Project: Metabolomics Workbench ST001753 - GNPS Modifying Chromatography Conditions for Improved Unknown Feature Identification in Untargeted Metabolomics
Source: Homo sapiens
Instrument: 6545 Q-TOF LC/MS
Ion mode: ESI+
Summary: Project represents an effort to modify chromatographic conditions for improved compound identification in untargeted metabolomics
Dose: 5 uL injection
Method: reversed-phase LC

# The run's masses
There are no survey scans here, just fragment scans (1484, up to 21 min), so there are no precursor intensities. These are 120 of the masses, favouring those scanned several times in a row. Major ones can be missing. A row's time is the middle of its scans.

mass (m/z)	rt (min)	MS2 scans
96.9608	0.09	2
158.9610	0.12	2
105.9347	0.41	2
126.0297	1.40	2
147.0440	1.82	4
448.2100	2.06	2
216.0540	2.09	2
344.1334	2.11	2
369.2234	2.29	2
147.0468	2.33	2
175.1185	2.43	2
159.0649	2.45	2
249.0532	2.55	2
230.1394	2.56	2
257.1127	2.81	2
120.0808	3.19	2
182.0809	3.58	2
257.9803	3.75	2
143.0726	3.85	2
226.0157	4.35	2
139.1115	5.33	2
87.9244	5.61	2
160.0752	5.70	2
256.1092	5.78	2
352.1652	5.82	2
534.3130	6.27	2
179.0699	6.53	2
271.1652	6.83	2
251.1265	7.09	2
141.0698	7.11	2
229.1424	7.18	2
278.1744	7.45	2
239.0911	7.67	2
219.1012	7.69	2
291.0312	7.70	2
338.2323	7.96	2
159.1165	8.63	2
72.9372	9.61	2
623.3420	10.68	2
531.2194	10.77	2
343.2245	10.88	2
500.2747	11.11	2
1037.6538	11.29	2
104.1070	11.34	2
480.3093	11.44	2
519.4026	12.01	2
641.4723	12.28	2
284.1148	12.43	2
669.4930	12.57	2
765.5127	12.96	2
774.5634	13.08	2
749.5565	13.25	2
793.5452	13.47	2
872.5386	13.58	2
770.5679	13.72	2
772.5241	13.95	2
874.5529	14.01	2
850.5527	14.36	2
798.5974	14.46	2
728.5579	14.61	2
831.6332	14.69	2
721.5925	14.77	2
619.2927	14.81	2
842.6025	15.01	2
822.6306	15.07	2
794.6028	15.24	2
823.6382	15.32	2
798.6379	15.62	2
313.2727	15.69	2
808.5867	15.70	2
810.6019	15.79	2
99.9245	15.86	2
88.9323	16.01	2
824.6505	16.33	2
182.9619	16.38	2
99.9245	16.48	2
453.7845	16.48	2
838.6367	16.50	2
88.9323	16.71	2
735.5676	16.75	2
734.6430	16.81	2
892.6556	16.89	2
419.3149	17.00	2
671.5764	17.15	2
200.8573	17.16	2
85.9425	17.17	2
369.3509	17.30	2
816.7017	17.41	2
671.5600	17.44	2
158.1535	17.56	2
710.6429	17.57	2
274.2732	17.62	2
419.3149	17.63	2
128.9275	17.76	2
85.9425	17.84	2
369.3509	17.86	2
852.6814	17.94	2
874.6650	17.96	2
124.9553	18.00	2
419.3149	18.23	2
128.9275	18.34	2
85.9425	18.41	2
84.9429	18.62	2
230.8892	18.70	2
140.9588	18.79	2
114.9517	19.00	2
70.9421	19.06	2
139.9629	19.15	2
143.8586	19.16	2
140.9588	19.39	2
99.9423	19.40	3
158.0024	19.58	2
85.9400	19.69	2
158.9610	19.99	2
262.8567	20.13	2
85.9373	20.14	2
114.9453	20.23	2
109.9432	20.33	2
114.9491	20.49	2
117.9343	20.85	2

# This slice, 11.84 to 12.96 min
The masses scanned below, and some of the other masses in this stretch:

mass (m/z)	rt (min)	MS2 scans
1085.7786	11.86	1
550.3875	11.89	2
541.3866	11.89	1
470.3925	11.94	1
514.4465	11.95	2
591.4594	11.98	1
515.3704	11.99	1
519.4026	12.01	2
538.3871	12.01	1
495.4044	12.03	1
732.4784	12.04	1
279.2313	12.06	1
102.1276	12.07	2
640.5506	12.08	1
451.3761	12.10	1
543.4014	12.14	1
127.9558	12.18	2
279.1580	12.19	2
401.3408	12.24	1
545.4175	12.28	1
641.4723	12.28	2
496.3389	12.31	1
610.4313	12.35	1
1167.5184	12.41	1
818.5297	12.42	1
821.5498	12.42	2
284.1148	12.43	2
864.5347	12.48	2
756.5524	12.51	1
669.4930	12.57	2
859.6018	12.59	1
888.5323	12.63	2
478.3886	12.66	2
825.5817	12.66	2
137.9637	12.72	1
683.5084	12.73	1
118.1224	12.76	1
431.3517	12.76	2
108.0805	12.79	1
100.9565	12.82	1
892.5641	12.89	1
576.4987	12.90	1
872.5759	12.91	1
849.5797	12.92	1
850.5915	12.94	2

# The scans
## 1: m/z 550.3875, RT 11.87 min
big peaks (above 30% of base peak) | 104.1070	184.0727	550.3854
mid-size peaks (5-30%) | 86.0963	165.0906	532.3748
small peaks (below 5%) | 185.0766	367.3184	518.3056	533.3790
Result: Fragments are those of a lysophosphatidylcholine. Mass fits LPC 20:1, C28H56NO7P, as [M+H]+.
Peaks: 86.0963: C5H12N+; 104.1070: C5H14NO+; 165.0906: C10H13O2+; 184.0727: C5H15NO4P+; 532.3748: C28H55NO6P+ (H2O lost); 550.3854: precursor

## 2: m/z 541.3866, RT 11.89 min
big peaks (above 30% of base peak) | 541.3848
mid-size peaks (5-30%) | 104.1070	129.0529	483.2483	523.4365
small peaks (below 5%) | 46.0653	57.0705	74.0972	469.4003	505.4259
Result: By mass alone: 104.1070 C5H14NO+, 57.0705 C4H9+, 46.0653 C2H8N+. Possible markers: 104.1070 (choline). No confident formula. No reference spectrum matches.

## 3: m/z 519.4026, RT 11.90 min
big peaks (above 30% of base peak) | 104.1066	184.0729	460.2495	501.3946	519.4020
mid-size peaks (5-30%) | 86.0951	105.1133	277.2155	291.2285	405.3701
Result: By mass alone: 105.1133 C3H13N4+, 104.1066 C5H14NO+. Possible markers: 104.1066 (choline). No confident formula. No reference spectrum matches.

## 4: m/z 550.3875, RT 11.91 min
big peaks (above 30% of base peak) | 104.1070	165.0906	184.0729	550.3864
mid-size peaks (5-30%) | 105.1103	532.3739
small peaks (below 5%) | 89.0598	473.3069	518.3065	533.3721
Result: Level 3: LPC 20:1 | C28H56NO7P | [M+H]+.
Peaks: 104.1070: C5H14NO+; 165.0906: C10H13O2+; 184.0729: C5H15NO4P+; 532.3739: C28H55NO6P+ (H2O lost); 550.3864: precursor

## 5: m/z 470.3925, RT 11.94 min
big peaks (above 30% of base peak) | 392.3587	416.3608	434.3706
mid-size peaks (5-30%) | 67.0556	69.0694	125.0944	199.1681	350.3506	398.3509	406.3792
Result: Precursor loses 2 H2O to 434.3706, 3 H2O to 416.3608. By mass alone: 69.0694 C5H9+. No confident formula. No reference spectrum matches.

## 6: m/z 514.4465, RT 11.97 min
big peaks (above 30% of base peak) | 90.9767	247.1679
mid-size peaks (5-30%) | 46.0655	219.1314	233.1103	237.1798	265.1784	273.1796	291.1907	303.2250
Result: By mass alone: 46.0655 C2H8N+. No confident formula. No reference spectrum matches.

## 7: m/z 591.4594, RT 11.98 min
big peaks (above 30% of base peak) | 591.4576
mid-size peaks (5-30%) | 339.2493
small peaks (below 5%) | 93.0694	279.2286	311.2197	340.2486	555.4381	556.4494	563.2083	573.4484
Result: Precursor loses H2O to 573.4484, 2 H2O to 555.4381. No confident formula. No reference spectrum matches.

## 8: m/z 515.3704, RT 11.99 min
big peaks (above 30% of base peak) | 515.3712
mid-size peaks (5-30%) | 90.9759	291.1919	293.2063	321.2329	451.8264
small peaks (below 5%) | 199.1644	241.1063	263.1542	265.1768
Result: No confident formula. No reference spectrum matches.

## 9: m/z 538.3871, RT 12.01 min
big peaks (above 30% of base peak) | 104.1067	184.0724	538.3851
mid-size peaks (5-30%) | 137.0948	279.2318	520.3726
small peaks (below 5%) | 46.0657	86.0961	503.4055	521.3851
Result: Fragments are those of a lysophosphatidylcholine. Mass fits LPC 19:0, C27H56NO7P, as [M+H]+.
Peaks: 46.0657: C2H8N+; 86.0961: C5H12N+; 104.1067: C5H14NO+; 137.0948: C9H13O+; 184.0724: C5H15NO4P+; 279.2318: C18H31O2+; 520.3726: C27H55NO6P+ (H2O lost); 538.3851: precursor

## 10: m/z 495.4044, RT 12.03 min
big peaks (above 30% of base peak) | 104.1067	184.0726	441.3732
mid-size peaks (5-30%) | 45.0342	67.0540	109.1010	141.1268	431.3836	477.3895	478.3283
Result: Precursor loses 3 H2O to 441.3732. By mass alone: 109.1010 C8H13+, 104.1067 C5H14NO+, 67.0540 C5H7+, 45.0342 C2H5O+. Possible markers: 104.1067 (choline). No confident formula. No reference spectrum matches.

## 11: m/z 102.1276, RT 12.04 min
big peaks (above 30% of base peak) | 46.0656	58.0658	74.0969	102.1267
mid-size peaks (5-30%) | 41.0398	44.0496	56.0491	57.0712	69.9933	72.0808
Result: Tentatively Triethylamine, CCN(CC)CC or a related isomer (C6H15N, [M+H]+). (p = 0.50). Class: Organonitrogen compounds.
Candidates for C6H15N [M+H]+, with the chance of each: 47% Triethylamine, CCN(CC)CC; 53% something else
Peaks: 44.0496: C2H6N+ (C4H10 lost); 46.0656: C2H8N+ (C4H8 lost); 58.0658: C3H8N+ (C3H8 lost); 72.0808: C4H10N+ (C2H6 lost); 74.0969: C4H12N+ (C2H4 lost); 102.1267: precursor

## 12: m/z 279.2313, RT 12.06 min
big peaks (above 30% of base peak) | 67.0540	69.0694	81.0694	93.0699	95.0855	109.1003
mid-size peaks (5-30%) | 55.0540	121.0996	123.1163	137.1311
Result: Ion formula C18H31O2+; adduct and structure open. (p = 1.00).
Peaks: 55.0540: C4H7+; 67.0540: C5H7+; 69.0694: C5H9+; 81.0694: C6H9+; 93.0699: C7H9+; 95.0855: C7H11+; 109.1003: C8H13+; 123.1163: C9H15+

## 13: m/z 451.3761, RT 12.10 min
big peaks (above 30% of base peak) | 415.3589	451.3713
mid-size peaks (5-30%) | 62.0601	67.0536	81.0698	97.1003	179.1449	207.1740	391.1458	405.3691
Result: Precursor loses CH2O2 to 405.3691. By mass alone: 97.1003 C7H13+, 81.0698 C6H9+, 67.0536 C5H7+, 62.0601 C2H8NO+. No confident formula. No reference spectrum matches.

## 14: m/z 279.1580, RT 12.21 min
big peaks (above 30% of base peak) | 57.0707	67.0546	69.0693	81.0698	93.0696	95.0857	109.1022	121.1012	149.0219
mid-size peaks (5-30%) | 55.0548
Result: Best ion formula, uncertain: C14H24NaO4+. (p = 0.56).
Peaks: 55.0548: C4H7+; 57.0707: C4H9+; 67.0546: C5H7+; 69.0693: C5H9+; 81.0698: C6H9+; 93.0696: C7H9+; 95.0857: C7H11+; 121.1012: C9H13+

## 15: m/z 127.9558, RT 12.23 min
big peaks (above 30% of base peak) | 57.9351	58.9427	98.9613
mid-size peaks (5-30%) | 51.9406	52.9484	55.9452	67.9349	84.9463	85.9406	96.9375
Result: Reads as inorganic or metal-containing ion. (p = 0.80)

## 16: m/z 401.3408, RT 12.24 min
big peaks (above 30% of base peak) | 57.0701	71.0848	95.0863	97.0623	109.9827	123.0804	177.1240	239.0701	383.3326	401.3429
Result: Ion formula C27H45O2+; adduct and structure open.

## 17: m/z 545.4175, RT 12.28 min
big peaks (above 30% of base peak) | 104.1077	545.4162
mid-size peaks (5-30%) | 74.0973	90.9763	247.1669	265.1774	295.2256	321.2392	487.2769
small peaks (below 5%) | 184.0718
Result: No confident formula. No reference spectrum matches.

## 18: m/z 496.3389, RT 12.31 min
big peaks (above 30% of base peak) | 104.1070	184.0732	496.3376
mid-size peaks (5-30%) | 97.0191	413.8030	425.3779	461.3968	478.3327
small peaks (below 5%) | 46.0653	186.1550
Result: lysophosphatidylcholine; LPC 16:0; C24H50NO7P; [M+H]+.
Peaks: 46.0653: C2H8N+; 104.1070: C5H14NO+; 184.0732: C5H15NO4P+; 496.3376: precursor

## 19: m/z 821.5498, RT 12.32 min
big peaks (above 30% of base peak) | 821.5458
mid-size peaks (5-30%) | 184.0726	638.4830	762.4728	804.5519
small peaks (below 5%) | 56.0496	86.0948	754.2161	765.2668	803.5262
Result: Best ion formula, uncertain: C44H80NNaO9P+. The selected precursor is its M+1 isotope peak.

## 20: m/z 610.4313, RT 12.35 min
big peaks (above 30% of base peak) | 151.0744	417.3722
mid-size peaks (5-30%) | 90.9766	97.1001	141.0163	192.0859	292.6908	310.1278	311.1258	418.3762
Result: Best ion formula, uncertain: C34H60NO8+. (p = 0.83). Class: Prenol lipids.
Peaks: 97.1001: C7H13+; 151.0744: C9H11O2+; 192.0859: C7H14NO5+; 310.1278: C15H20NO6+; 311.1258: C19H19O4+; 417.3722: C28H49O2+

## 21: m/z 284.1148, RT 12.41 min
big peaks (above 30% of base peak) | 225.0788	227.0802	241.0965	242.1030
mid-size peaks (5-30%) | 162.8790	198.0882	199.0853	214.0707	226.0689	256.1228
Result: Precursor loses C2H2O to 242.1030. No confident formula. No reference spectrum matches.

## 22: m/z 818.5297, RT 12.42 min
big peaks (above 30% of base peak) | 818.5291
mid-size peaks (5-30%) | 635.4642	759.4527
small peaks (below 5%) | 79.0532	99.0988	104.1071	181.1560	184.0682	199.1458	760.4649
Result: Probably PC 36:5;O, C44H78NO9P, as [M+Na]+. (p = 0.75).
Peaks: 79.0532: C6H7+; 104.1071: C5H14NO+; 181.1560: C10H22NaO+; 759.4527: C41H69NaO9P+ (C3H9N lost); 760.4649: C41H70NaO9P+•; 818.5291: precursor

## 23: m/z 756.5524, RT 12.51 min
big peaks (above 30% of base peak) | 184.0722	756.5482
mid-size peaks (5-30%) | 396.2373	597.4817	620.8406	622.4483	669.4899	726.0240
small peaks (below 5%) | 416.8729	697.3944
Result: Lipid: PC 34:3 (C42H78NO8P, [M+H]+).
Peaks: 184.0722: C5H15NO4P+; 597.4817: C32H70O7P+; 756.5482: precursor

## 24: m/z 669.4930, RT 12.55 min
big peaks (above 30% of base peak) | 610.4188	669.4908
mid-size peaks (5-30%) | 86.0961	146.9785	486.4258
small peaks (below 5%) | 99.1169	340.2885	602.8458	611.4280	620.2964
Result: Likely formula C35H71N2O6P ([M+Na]+, ion C35H71N2NaO6P+). (p = 0.86).
Peaks: 86.0961: C5H12N+; 99.1169: C7H15+; 486.4258: C30H57NNaO2+; 610.4188: C32H62NNaO6P+ (C3H9N lost); 669.4908: precursor

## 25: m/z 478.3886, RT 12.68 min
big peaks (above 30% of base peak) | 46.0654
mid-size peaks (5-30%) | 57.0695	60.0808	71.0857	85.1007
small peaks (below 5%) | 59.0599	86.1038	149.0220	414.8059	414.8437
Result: Best ion formula, uncertain: C29H52NO4+. (p = 0.53).
Peaks: 46.0654: C2H8N+; 57.0695: C4H9+; 60.0808: C3H10N+; 71.0857: C5H11+; 85.1007: C6H13+

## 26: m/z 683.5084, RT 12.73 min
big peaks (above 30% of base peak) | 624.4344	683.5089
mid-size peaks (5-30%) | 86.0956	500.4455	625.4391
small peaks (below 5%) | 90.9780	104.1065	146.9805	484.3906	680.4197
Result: Likely formula C36H73N2O6P ([M+Na]+, ion C36H73N2NaO6P+). (p = 0.92). Class: Sphingolipids.
Peaks: 86.0956: C5H12N+; 500.4455: C33H58NO2+; 624.4344: C33H64NNaO6P+ (C3H9N lost); 683.5089: precursor

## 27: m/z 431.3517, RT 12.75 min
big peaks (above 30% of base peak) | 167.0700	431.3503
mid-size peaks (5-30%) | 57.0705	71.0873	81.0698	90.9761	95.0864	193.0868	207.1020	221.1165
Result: Ion formula C28H47O3+; adduct and structure open. This scan alone may not settle the call. (p = 0.96).
Peaks: 57.0705: C4H9+; 81.0698: C6H9+; 167.0700: C9H11O3+; 207.1020: C12H15O3+; 221.1165: C13H17O3+; 431.3503: precursor

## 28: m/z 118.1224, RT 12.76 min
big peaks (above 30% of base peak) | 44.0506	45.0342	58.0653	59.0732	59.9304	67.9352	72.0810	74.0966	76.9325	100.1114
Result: Tentatively N,N-Diethylethanolamine, CCN(CC)CCO (C6H15NO, [M+H]+). The call may need more than this one scan. (p = 0.55).
Candidates for C6H15NO [M+H]+, with the chance of each: 55% N,N-Diethylethanolamine, CCN(CC)CCO; 45% something else
Peaks: 45.0342: C2H5O+ (C4H11N lost); 58.0653: C3H8N+ (C3H8O lost); 72.0810: C4H10N+ (C2H6O lost); 74.0966: C4H12N+ (C2H4O lost); 100.1114: C6H14N+ (H2O lost)

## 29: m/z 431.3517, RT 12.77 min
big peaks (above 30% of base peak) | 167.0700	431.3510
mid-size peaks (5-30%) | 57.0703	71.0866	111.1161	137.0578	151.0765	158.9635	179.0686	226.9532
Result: Ion formula C28H47O3+; adduct and structure open. (p = 0.98).
Peaks: 57.0703: C4H9+; 111.1161: C8H15+; 167.0700: C9H11O3+; 431.3510: precursor

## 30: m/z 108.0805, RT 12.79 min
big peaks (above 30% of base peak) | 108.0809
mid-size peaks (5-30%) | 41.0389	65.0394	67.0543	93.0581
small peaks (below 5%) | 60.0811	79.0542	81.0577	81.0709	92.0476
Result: Ion formula C7H10N+; adduct and structure open. (p = 1.00). Class: Pyridines and derivatives.
Peaks: 41.0389: C3H5+ (C4H5N lost); 65.0394: C5H5+ (C2H5N lost); 67.0543: C5H7+ (C2H3N lost); 79.0542: C6H7+ (CH3N lost); 93.0581: C6H7N+•; 108.0809: precursor

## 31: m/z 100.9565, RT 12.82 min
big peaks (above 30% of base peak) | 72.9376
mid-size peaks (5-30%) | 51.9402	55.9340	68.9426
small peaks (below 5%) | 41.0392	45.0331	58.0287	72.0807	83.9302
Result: Reads as inorganic or metal-containing ion. (p = 0.80)

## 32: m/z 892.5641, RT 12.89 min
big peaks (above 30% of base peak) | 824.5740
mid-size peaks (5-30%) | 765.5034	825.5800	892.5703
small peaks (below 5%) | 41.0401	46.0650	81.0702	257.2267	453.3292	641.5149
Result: Best ion formula, uncertain: C47H84NNaO11P+. Another ion of the same compound would help confirm this. (p = 0.57)

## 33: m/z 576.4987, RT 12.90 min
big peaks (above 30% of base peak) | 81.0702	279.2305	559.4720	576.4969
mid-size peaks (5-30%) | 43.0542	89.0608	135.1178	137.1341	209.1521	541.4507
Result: Best ion formula, uncertain: C36H66NO4+. (p = 0.81).
Peaks: 43.0542: C3H7+; 81.0702: C6H9+; 209.1521: C13H21O2+; 279.2305: C18H31O2+; 559.4720: C36H63O4+ (NH3 lost); 576.4969: precursor

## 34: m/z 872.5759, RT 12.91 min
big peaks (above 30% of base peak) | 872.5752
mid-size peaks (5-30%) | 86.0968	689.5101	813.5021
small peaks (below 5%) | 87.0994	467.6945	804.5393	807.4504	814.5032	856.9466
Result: Probably PC 40:6;O, C48H84NO9P, as [M+Na]+. Another ion of the same compound would help confirm this. (p = 0.80).
Peaks: 86.0968: C5H12N+; 813.5021: C45H75NaO9P+ (C3H9N lost); 872.5752: precursor

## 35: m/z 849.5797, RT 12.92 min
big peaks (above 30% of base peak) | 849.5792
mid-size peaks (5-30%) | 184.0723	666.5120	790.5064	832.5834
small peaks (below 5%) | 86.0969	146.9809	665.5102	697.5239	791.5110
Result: Best ion formula, uncertain: C46H84NNaO9P+. The selected precursor is its M+1 isotope peak. (p = 0.55)

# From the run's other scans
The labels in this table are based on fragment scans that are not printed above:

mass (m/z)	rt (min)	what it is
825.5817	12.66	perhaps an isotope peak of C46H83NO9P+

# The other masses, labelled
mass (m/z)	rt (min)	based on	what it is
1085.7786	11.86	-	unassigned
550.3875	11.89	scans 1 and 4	LPC 20:1, C28H56NO7P [M+H]+
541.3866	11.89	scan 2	unassigned
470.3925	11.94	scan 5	unassigned
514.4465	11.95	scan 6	unassigned
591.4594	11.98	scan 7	unassigned
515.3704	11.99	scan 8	unassigned
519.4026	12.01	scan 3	unassigned
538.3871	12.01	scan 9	LPC 19:0, C27H56NO7P [M+H]+
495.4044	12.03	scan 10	unassigned
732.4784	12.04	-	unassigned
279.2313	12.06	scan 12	C18H31O2+
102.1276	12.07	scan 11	tentatively Triethylamine or an isomer, C6H15N [M+H]+, usually a lab contaminant
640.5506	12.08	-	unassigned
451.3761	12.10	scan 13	unassigned
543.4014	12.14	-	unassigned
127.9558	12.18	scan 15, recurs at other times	probably an inorganic or metal-containing ion (perhaps background, or a peak's tail)
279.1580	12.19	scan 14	tentatively C14H24NaO4+
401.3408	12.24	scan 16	probably C27H45O2+
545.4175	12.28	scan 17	unassigned
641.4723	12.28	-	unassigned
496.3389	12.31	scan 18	LPC 16:0, C24H50NO7P [M+H]+
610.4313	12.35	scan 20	tentatively C34H60NO8+
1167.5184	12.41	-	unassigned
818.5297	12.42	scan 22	likely PC 36:5;O, C44H78NO9P [M+Na]+
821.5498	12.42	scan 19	perhaps an isotope peak of C44H80NNaO9P+
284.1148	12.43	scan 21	unassigned
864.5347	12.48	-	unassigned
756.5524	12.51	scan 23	PC 34:3, C42H78NO8P [M+H]+
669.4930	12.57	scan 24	probably C35H71N2O6P [M+Na]+
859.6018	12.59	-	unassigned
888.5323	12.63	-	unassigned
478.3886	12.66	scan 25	tentatively C29H52NO4+
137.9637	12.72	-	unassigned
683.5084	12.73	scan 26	probably C36H73N2O6P [M+Na]+
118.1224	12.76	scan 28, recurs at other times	tentatively N,N-Diethylethanolamine, C6H15NO [M+H]+, usually a lab contaminant (perhaps background, or a peak's tail)
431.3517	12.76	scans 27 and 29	probably C28H47O3+
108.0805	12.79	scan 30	C7H10N+
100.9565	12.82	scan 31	probably an inorganic or metal-containing ion
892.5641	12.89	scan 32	tentatively C47H84NNaO11P+
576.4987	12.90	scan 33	tentatively C36H66NO4+
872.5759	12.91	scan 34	likely PC 40:6;O, C48H84NO9P [M+Na]+
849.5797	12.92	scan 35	perhaps an isotope peak of C46H84NNaO9P+
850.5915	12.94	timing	probably [M+H]+ of the molecule that gives 872.5759 (likely PC 40:6;O)

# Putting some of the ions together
- At 12.91 min, 2 masses probably come from one molecule, likely PC 40:6;O (C48H84NO9P): 872.5759 [M+Na]+ and 850.5915 [M+H]+.